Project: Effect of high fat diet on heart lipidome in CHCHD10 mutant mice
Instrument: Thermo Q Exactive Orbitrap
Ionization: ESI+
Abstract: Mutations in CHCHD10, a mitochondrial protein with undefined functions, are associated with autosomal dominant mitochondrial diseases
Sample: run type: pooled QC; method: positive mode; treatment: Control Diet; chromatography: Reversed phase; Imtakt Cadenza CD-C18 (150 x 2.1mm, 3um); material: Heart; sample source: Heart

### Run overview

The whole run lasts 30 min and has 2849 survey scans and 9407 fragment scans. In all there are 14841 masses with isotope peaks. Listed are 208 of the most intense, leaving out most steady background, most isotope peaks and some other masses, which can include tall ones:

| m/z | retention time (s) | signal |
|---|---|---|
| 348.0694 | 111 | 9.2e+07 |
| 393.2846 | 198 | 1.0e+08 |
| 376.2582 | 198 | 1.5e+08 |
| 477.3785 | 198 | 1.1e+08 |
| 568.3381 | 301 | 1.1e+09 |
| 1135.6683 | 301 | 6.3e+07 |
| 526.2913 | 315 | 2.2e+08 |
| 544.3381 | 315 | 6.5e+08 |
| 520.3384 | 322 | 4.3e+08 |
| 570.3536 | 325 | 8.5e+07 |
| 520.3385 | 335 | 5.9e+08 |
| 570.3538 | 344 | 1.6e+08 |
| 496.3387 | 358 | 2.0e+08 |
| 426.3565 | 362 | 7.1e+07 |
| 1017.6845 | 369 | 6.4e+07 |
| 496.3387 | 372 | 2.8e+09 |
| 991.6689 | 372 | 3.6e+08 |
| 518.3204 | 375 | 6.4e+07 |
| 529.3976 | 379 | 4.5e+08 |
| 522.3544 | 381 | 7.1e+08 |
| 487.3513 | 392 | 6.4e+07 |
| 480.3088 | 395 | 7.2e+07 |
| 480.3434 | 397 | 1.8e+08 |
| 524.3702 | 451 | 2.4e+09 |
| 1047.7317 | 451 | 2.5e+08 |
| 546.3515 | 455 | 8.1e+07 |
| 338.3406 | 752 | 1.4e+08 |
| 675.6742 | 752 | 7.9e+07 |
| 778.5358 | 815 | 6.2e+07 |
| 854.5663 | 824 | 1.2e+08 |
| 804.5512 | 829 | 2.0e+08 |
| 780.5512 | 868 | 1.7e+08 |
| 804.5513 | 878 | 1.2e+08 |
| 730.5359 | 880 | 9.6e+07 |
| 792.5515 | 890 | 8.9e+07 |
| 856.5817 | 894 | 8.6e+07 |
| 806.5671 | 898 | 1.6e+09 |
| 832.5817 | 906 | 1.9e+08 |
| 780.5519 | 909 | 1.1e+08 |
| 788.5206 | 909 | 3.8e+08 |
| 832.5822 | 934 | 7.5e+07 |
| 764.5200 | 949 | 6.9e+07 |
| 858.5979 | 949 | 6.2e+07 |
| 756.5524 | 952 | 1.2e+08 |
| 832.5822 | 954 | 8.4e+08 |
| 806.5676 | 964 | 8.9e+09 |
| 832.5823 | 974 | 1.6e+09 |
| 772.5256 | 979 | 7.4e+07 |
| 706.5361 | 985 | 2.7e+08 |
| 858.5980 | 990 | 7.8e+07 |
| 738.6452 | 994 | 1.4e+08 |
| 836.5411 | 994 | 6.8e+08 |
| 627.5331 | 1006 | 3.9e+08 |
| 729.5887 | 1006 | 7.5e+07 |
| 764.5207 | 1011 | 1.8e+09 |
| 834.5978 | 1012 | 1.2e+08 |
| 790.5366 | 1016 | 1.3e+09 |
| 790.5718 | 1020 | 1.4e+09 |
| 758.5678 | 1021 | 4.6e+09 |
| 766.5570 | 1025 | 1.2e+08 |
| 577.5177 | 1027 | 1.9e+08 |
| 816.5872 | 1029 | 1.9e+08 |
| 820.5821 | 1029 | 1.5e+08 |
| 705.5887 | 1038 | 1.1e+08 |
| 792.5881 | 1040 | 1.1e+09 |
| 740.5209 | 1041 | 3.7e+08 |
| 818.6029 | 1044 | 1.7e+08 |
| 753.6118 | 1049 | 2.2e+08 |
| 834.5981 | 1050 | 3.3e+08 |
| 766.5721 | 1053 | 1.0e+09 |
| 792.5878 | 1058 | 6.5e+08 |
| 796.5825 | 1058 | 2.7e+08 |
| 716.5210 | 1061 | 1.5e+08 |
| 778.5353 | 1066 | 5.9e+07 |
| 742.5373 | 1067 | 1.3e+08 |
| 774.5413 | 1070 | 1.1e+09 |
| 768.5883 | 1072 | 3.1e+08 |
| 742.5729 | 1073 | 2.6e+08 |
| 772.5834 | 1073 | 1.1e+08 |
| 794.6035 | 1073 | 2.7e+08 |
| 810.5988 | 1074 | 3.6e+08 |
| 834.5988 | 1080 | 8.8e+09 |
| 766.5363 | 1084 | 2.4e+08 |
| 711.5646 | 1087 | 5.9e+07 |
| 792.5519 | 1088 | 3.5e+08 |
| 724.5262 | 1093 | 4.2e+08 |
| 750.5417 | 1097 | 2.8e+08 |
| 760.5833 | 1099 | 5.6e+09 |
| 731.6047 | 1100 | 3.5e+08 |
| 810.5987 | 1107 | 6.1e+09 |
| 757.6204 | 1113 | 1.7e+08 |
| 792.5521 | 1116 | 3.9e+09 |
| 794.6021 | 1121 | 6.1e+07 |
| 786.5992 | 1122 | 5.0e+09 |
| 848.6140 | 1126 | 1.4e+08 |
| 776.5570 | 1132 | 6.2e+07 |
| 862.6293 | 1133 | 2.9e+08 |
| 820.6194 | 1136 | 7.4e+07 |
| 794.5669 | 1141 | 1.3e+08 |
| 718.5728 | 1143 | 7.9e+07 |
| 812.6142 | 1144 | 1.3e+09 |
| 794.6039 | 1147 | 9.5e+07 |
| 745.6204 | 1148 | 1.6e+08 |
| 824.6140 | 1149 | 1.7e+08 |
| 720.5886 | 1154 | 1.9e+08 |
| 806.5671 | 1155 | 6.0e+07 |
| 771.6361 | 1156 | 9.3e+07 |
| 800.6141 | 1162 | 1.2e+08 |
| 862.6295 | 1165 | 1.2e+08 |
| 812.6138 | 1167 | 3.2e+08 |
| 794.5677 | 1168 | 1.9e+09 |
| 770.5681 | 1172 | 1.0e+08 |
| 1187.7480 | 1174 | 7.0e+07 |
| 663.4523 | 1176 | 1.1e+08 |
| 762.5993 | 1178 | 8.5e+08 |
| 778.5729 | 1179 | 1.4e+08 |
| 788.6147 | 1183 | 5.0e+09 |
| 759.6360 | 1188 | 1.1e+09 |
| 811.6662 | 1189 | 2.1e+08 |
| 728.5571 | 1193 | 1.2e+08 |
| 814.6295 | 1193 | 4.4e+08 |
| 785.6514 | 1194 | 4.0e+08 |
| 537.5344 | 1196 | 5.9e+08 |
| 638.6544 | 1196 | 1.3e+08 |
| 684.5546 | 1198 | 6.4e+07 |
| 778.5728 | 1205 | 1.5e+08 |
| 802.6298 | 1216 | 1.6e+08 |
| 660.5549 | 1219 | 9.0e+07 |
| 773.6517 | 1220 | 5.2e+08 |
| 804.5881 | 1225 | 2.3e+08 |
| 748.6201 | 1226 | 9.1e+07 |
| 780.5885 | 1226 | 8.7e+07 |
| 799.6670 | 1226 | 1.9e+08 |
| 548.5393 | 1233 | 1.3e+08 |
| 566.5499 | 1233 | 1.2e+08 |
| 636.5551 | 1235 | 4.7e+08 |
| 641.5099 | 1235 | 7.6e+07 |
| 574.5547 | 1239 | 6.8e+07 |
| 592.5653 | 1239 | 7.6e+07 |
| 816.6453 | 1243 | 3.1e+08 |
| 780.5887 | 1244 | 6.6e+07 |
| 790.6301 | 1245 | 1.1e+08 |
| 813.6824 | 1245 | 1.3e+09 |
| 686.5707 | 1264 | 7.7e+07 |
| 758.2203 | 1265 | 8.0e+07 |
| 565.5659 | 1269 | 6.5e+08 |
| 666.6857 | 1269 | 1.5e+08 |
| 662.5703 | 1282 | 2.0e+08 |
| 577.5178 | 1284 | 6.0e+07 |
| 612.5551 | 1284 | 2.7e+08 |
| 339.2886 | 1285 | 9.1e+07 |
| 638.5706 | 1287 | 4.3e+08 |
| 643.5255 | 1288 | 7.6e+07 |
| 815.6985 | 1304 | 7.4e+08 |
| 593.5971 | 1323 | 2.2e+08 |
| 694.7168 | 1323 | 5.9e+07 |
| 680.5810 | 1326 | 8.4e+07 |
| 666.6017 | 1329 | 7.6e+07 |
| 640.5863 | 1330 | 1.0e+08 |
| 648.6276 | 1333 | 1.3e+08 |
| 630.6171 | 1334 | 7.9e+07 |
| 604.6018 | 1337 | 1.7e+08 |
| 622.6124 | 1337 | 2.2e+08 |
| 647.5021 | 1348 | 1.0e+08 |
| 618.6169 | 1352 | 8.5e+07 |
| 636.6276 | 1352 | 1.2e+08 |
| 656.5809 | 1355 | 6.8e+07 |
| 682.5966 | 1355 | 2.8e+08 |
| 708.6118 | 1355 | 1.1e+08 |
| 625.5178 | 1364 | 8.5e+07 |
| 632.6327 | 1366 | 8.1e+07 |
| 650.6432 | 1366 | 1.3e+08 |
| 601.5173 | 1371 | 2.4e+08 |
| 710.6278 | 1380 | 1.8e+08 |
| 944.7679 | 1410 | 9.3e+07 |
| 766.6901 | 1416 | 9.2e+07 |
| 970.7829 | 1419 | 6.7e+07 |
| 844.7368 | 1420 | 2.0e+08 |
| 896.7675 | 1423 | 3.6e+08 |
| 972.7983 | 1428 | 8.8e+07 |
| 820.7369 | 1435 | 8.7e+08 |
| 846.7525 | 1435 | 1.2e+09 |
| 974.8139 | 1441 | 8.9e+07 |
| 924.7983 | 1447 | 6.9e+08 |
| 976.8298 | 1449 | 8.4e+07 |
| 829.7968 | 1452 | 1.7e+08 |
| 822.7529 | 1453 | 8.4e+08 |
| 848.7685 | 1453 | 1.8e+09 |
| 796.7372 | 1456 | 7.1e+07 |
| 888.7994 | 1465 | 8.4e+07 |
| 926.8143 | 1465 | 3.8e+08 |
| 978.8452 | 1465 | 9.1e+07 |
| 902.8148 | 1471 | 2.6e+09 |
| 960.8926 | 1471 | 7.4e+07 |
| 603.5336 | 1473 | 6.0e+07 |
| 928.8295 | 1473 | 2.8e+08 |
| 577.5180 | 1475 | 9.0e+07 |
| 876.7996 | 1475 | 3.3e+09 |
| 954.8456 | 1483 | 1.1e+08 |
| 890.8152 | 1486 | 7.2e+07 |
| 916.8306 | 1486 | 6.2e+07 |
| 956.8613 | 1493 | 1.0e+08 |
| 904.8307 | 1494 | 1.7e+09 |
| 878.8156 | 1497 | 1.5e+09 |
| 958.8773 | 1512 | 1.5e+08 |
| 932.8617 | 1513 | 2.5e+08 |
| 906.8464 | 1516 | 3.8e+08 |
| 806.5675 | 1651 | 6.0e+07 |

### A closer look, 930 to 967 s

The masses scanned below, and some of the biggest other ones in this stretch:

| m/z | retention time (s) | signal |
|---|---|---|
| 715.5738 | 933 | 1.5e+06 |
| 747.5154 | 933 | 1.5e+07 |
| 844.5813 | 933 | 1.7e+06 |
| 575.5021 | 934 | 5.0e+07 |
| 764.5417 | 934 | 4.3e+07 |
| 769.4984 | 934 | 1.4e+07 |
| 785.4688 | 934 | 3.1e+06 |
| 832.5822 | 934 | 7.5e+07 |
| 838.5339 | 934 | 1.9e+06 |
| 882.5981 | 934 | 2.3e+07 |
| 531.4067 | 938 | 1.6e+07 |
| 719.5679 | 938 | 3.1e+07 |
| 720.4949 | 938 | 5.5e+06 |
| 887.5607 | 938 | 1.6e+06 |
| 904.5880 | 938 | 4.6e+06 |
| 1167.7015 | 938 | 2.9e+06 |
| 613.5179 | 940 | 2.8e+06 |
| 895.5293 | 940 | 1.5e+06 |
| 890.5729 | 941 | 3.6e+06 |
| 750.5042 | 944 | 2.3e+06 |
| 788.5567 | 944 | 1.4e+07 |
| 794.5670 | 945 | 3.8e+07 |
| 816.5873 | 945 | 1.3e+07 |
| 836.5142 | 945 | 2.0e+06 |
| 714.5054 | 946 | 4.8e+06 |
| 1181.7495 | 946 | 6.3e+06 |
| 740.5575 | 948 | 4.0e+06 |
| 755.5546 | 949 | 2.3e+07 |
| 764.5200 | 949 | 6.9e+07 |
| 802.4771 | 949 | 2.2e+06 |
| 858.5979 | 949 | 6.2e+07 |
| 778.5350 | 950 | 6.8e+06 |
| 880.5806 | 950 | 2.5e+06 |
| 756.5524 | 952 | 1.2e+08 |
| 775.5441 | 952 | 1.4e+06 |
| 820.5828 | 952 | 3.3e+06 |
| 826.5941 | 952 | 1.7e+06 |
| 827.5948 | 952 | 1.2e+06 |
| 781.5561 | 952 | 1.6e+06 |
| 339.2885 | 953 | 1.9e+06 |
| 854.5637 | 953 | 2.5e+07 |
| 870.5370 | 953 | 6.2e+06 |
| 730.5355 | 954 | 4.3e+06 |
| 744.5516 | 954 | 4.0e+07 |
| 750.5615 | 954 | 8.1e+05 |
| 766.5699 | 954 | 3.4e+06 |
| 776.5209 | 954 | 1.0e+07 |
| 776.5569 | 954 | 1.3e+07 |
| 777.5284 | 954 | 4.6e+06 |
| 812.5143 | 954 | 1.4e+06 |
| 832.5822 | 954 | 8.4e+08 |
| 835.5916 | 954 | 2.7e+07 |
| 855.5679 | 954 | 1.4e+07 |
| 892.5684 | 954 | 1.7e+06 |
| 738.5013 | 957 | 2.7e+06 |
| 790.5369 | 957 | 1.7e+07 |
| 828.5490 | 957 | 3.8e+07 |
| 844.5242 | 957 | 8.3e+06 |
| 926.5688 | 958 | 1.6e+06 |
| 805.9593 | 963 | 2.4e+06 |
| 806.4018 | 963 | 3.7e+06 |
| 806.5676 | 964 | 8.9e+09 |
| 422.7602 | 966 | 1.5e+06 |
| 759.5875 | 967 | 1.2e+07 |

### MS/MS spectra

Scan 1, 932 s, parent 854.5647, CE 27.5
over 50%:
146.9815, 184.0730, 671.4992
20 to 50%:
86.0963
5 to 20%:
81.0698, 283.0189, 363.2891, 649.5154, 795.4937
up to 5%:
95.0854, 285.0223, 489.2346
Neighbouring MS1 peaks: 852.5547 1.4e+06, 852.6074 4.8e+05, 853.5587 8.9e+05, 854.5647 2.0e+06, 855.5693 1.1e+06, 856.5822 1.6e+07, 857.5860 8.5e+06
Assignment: Likely formula C48H82NO8P ([M+Na]+, ion C48H82NNaO8P+). Likely class: Glycerophospholipids.
Peak formulas, by exact mass: 81.0698 = C6H9+; 86.0963 = C5H12N+; 146.9815 = C2H5NaO4P+; 363.2891 = C23H39O3+; 795.4937 = C45H73NaO8P+

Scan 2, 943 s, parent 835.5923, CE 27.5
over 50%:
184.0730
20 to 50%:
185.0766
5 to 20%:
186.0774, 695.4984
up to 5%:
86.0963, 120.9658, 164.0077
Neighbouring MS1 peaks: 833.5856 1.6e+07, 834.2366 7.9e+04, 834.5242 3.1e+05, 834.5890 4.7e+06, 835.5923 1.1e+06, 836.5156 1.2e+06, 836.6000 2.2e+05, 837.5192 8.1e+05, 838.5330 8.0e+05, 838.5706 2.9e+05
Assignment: Composition C47H84N2O8P+; not identified further. Another ion of the same compound would help confirm this.
Peak formulas, by exact mass: 86.0963 = C5H12N+; 695.4984 = C40H72O7P+

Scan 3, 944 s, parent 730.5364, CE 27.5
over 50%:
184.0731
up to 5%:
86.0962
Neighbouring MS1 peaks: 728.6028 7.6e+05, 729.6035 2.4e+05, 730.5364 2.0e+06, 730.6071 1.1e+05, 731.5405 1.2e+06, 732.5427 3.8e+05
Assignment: [M+H]+ of PC 32:2, C40H76NO8P (rule-based lipid annotation). Only the total of carbons and double bonds is known.

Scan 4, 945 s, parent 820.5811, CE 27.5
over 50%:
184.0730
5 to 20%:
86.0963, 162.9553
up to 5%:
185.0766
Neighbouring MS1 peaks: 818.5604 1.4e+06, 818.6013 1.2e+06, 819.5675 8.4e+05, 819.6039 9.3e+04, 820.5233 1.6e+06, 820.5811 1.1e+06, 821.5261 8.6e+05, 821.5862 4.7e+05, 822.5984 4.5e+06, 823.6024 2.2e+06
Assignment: Likely formula C47H82NO8P ([M+H]+, ion C47H83NO8P+).
Peak formulas, by exact mass: 86.0963 = C5H12N+

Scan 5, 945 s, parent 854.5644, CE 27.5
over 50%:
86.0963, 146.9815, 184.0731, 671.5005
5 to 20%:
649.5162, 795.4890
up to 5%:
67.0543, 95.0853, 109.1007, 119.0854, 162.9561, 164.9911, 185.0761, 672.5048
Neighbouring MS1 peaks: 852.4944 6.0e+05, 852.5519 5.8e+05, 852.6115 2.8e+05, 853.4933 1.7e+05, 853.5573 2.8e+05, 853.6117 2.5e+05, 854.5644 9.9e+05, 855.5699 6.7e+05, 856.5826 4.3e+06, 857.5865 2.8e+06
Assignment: Composition C48H82NNaO8P+; not identified further. Likely class: Glycerophospholipids.
Peak formulas, by exact mass: 86.0963 = C5H12N+; 146.9815 = C2H5NaO4P+

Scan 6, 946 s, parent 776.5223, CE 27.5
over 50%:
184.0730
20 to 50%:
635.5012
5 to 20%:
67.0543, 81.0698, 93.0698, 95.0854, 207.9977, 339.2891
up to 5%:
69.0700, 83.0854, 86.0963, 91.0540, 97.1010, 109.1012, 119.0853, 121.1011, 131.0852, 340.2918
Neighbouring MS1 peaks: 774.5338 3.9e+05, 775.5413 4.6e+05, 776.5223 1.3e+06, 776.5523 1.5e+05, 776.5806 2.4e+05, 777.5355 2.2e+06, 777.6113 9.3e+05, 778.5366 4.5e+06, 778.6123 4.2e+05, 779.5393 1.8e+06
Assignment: Composition C44H75NO8P+; not identified further.
Peak formulas, by exact mass: 67.0543 = C5H7+; 81.0698 = C6H9+; 86.0963 = C5H12N+; 93.0698 = C7H9+; 95.0854 = C7H11+; 339.2891 = C21H39O3+

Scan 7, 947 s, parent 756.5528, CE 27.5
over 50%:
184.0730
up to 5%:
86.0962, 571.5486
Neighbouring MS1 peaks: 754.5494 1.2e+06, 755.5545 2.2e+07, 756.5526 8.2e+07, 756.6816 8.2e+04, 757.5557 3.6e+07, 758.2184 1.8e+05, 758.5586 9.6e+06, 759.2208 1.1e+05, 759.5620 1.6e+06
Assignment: Likely formula C42H78NO8P ([M+H]+, ion C42H79NO8P+).

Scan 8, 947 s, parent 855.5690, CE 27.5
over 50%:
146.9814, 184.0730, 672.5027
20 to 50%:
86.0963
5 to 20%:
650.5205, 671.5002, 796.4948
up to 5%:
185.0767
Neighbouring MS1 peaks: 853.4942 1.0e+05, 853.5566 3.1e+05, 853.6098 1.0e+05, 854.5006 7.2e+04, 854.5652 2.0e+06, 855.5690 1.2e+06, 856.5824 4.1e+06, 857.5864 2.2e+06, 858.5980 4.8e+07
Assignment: Composition C48H82NNaO8P+; not identified further. Likely class: Glycerophospholipids. What was isolated is the M+1 isotope of that ion.

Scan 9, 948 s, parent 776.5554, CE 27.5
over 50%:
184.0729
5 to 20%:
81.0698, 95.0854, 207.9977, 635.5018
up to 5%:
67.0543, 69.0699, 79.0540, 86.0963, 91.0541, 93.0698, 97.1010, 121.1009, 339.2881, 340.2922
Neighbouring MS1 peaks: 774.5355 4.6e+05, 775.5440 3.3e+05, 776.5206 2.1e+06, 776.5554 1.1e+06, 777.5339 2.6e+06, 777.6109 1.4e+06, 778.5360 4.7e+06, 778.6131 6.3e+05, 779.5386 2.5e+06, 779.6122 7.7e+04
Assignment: Tentative composition C45H79NO7P+. The spectrum may be mixed.
Peak formulas, by exact mass: 67.0543 = C5H7+; 81.0698 = C6H9+; 86.0963 = C5H12N+; 95.0854 = C7H11+; 339.2881 = C21H39O3+

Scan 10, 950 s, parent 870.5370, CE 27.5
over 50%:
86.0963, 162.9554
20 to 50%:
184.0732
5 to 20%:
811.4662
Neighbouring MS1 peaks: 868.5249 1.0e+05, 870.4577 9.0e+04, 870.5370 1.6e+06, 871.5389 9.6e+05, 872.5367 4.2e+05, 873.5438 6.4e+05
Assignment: This mass peaks at the same time as that of scan 1, and together they fit one molecule, C48H82NO8P, as [M+Na]+ there and [M+K]+ here. That would make the ion C48H82KNO8P+.
Peak formulas, by exact mass: 86.0963 = C5H12N+; 162.9554 = C2H5KO4P+; 811.4662 = C45H73KO8P+

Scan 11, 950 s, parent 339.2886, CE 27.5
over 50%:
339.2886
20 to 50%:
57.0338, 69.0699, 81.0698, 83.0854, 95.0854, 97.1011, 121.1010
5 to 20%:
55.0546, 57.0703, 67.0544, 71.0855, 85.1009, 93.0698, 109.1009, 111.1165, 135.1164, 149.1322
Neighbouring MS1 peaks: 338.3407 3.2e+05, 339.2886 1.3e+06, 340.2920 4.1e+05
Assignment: Composition C21H39O3+; not identified further.
Peak formulas, by exact mass: 55.0546 = C4H7+; 57.0338 = C3H5O+; 57.0703 = C4H9+; 67.0544 = C5H7+; 69.0699 = C5H9+; 71.0855 = C5H11+; 81.0698 = C6H9+; 83.0854 = C6H11+; 85.1009 = C6H13+; 93.0698 = C7H9+; 95.0854 = C7H11+; 97.1011 = C7H13+; 109.1009 = C8H13+; 111.1165 = C8H15+; 121.1010 = C9H13+; 135.1164 = C10H15+; 149.1322 = C11H17+; 339.2886 = precursor

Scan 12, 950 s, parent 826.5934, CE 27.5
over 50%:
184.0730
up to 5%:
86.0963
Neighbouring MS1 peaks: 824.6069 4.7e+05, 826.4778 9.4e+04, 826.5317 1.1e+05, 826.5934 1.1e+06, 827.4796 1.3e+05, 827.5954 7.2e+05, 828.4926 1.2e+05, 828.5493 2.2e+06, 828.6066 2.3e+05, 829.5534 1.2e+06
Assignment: Probably PC 38:4;O, C46H84NO9P, as [M+H]+.

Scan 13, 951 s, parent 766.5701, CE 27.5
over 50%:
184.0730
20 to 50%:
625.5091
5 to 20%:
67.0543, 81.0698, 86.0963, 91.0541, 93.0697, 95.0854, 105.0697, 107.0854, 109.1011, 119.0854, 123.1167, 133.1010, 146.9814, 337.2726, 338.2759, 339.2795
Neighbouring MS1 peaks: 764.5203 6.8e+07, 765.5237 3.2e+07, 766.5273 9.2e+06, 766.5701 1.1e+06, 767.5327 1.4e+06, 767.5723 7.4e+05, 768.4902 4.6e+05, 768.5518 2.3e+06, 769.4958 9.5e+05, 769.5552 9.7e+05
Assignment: Tentative composition C44H81NO7P+. This scan alone may not settle the call. The spectrum may be mixed.
Peak formulas, by exact mass: 67.0543 = C5H7+; 81.0698 = C6H9+; 86.0963 = C5H12N+; 91.0541 = C7H7+; 93.0697 = C7H9+; 95.0854 = C7H11+; 105.0697 = C8H9+; 107.0854 = C8H11+; 109.1011 = C8H13+; 119.0854 = C9H11+; 123.1167 = C9H15+; 133.1010 = C10H13+; 337.2726 = C21H37O3+

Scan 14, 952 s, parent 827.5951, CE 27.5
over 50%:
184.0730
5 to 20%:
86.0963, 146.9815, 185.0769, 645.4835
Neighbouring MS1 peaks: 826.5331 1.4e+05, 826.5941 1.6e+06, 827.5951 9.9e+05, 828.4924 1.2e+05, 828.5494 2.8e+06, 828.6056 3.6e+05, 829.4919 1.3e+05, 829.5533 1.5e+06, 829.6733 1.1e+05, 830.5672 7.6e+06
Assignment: Probably PC 38:4;O, C46H84NO9P, as [M+H]+. What was isolated is the M+1 isotope of that ion.

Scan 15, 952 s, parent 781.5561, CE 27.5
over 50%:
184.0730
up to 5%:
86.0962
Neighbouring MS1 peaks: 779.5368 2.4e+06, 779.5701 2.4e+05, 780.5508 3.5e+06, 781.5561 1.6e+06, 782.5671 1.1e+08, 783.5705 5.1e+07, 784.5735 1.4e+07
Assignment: Probably PC 36:5, C44H78NO8P, as [M+H]+. What was isolated is the M+1 isotope of that ion.

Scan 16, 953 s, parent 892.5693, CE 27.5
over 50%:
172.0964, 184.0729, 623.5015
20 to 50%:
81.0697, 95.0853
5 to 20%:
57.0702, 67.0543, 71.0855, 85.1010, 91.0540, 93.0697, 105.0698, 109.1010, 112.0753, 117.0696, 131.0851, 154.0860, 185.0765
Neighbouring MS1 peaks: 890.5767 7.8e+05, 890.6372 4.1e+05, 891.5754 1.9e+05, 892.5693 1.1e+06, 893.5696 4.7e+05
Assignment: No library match. No formula scored well. Fragments with one fitting formula: 172.0964 C8H14NO3+, 154.0860 C8H12NO2+, 131.0851 C10H11+, 117.0696 C9H9+, 112.0753 C6H10NO+, 109.1010 C8H13+, 105.0698 C8H9+, 95.0853 C7H11+, 93.0697 C7H9+, 91.0540 C7H7+, 85.1010 C6H13+, 81.0697 C6H9+, 71.0855 C5H11+, 67.0543 C5H7+, 57.0702 C4H9+. Possible markers: 91.0540 (benzyl or tropylium).

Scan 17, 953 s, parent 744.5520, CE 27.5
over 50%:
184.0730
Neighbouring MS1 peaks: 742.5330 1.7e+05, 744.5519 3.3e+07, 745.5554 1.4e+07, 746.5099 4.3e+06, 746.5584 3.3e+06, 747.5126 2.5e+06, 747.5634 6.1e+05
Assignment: Likely formula C41H78NO8P ([M+H]+, ion C41H79NO8P+).

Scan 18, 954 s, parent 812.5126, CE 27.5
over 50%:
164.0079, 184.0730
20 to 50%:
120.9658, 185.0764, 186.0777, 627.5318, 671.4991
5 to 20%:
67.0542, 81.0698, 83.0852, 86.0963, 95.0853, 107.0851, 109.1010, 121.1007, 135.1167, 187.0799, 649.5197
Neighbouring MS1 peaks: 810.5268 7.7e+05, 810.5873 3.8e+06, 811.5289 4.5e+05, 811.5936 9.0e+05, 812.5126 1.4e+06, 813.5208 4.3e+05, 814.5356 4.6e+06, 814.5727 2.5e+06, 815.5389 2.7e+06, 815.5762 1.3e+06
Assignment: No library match. No formula scored well. Fragments with one fitting formula: 135.1167 C10H15+, 121.1007 C9H13+, 109.1010 C8H13+, 107.0851 C8H11+, 95.0853 C7H11+, 86.0963 C5H12N+, 83.0852 C6H11+, 81.0698 C6H9+, 67.0542 C5H7+.

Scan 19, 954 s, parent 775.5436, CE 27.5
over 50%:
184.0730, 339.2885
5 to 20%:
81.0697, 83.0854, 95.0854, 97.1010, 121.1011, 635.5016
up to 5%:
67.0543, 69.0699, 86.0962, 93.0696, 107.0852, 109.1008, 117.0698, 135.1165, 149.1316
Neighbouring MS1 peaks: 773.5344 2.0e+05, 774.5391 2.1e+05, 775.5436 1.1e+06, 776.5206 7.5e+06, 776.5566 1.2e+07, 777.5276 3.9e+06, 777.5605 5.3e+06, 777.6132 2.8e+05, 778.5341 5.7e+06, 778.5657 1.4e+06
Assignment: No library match. No formula scored well. Fragments with one fitting formula: 121.1011 C9H13+, 97.1010 C7H13+, 95.0854 C7H11+, 83.0854 C6H11+, 81.0697 C6H9+.

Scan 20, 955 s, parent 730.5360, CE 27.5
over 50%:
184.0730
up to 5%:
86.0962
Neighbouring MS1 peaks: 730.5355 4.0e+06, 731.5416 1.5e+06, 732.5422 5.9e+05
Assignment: Likely formula C40H76NO8P ([M+H]+, ion C40H77NO8P+).

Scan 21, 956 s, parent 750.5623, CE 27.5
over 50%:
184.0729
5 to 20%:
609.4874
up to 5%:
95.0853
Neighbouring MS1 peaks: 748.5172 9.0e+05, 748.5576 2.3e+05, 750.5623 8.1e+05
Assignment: Tentative composition C40H81NO9P+.

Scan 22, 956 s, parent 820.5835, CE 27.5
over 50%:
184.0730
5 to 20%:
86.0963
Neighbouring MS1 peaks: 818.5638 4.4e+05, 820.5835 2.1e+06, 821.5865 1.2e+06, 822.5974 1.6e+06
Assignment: Composition C47H83NO8P+; not identified further.
Peak formulas, by exact mass: 86.0963 = C5H12N+

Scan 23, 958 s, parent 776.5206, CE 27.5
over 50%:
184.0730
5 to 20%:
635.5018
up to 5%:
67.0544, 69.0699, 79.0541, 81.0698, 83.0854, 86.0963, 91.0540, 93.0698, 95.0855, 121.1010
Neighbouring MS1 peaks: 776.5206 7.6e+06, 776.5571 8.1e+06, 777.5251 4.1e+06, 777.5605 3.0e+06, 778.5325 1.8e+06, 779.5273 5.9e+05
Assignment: Composition C44H75NO8P+; not identified further.
Peak formulas, by exact mass: 81.0698 = C6H9+; 95.0855 = C7H11+; 635.5018 = C42H67O4+

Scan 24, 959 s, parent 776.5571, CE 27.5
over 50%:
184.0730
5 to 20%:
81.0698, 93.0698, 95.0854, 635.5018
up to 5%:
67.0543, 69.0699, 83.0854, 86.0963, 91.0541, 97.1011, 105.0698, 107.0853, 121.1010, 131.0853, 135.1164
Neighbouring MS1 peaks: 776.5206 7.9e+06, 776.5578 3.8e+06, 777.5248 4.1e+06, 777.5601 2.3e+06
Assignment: Tentative composition C45H79NO7P+. The spectrum may be mixed.
Peak formulas, by exact mass: 67.0543 = C5H7+; 81.0698 = C6H9+; 91.0541 = C7H7+; 93.0698 = C7H9+; 95.0854 = C7H11+; 121.1010 = C9H13+

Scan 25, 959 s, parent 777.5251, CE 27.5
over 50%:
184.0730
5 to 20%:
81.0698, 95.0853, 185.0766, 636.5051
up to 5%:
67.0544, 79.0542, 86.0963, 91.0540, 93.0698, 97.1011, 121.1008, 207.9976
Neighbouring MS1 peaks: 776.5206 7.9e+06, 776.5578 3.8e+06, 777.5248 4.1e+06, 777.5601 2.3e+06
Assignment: Composition C44H75NO8P+; not identified further. What was isolated is the M+1 isotope of that ion.

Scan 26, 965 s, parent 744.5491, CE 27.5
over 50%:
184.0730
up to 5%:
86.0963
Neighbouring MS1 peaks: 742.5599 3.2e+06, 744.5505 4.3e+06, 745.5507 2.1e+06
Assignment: Likely formula C41H78NO8P ([M+H]+, ion C41H79NO8P+).

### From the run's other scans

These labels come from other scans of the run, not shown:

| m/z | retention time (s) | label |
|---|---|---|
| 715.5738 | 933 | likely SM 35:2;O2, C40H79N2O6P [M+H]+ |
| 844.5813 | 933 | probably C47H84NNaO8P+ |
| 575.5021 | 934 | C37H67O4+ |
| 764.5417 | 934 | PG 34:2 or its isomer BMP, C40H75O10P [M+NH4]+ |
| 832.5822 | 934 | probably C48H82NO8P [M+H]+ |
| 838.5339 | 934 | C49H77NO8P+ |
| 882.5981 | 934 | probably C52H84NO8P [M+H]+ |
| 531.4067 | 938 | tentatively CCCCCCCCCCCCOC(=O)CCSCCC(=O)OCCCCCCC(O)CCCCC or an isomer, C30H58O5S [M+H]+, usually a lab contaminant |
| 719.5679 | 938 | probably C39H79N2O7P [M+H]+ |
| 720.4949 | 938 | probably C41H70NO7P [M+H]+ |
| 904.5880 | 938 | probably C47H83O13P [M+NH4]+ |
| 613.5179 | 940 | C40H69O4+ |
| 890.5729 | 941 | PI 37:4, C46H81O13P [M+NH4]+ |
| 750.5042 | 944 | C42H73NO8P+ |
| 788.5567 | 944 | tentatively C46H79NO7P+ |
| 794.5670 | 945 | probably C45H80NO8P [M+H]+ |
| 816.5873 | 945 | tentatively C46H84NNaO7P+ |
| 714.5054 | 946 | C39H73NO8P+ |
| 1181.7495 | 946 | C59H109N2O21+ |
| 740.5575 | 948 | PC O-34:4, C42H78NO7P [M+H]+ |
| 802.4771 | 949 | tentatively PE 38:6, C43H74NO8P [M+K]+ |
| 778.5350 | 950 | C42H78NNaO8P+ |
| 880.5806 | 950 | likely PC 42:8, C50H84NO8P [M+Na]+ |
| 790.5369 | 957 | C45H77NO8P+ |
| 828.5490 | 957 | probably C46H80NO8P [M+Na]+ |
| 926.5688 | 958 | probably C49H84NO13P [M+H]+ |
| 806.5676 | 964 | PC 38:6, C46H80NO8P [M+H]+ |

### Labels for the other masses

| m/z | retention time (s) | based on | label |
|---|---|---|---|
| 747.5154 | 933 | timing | probably [M+H]+ of the molecule that gives 764.5417 (PG 34:2 or its isomer BMP) |
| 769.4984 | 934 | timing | probably [M+Na]+ of the molecule that gives 764.5417 (PG 34:2 or its isomer BMP) |
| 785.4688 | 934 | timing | probably [M+K]+ of the molecule that gives 764.5417 (PG 34:2 or its isomer BMP) |
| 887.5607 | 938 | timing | probably [M+H]+ of the molecule that gives 904.5880 (C47H83O13P) |
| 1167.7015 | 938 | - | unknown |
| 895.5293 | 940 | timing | probably [M+Na]+ of the molecule that gives 890.5729 (PI 37:4) |
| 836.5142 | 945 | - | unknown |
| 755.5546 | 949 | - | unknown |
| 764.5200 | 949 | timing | probably [M+H]+ of the molecule that gives 802.4771 (tentatively PE 38:6) |
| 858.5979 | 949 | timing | probably [M+H]+ of the molecule that gives 880.5806 (likely PC 42:8) |
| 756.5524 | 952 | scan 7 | probably C42H78NO8P [M+H]+ |
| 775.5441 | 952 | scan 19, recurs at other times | unknown (perhaps background, or a peak's tail) |
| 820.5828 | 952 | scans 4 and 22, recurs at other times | probably C47H82NO8P [M+H]+ (perhaps background, or a peak's tail) |
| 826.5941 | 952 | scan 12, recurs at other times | likely PC 38:4;O, C46H84NO9P [M+H]+ (perhaps background, or a peak's tail) |
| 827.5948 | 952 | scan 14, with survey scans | probably an isotope peak of 826.5941 |
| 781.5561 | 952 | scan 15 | perhaps an isotope peak of C44H79NO8P+ |
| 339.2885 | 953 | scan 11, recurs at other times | C21H39O3+ (perhaps background, or a peak's tail) |
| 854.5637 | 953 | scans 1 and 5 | probably C48H82NO8P [M+Na]+ |
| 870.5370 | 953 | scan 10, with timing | probably [M+K]+ of the molecule that gives 854.5637 (C48H82NO8P) |
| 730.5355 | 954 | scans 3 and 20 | PC 32:2, C40H76NO8P [M+H]+ |
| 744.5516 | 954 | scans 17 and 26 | probably C41H78NO8P [M+H]+ |
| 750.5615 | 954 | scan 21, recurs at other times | tentatively C40H81NO9P+ (perhaps background, or a peak's tail) |
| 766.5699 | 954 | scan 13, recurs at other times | tentatively C44H81NO7P+ (the spectrum may be mixed) (perhaps background, or a peak's tail) |
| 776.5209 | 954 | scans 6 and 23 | C44H75NO8P+ |
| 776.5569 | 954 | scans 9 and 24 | tentatively C45H79NO7P+ (the spectrum may be mixed) |
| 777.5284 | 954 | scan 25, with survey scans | probably an isotope peak of 776.5209 |
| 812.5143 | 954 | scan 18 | unknown |
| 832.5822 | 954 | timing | probably [M+H]+ of the molecule that gives 854.5637 (C48H82NO8P) |
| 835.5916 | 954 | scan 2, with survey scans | probably an isotope peak of 832.5822, and not the ion that its scan alone suggests |
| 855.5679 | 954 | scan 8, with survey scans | probably an isotope peak of 854.5637 |
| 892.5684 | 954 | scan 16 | unknown |
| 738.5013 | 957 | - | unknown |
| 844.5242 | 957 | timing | probably [M+K]+ of the molecule that gives 828.5490 (C46H80NO8P) |
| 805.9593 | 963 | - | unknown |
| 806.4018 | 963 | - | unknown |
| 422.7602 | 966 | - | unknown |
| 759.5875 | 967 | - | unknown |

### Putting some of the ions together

- At 934 s, 4 masses probably come from one molecule, PG 34:2 or its isomer BMP (C40H75O10P): 764.5417 [M+NH4]+, 747.5154 [M+H]+, 769.4984 [M+Na]+ and 785.4688 [M+K]+.
- At 938 s, 2 masses probably come from one molecule, C47H83O13P: 904.5880 [M+NH4]+ and 887.5607 [M+H]+.
- At 941 s, 2 masses probably come from one molecule, PI 37:4 (C46H81O13P): 890.5729 [M+NH4]+ and 895.5293 [M+Na]+.
- At 949 s, 2 masses probably come from one molecule, tentatively PE 38:6 (C43H74NO8P): 802.4771 [M+K]+ and 764.5200 [M+H]+.
- At 950 s, 2 masses probably come from one molecule, likely PC 42:8 (C50H84NO8P): 880.5806 [M+Na]+ and 858.5979 [M+H]+.
- At 953 s, 3 masses probably come from one molecule, C48H82NO8P: 854.5637 [M+Na]+, 832.5822 [M+H]+ and 870.5370 [M+K]+.
- At 957 s, 2 masses probably come from one molecule, C46H80NO8P: 828.5490 [M+Na]+ and 844.5242 [M+K]+.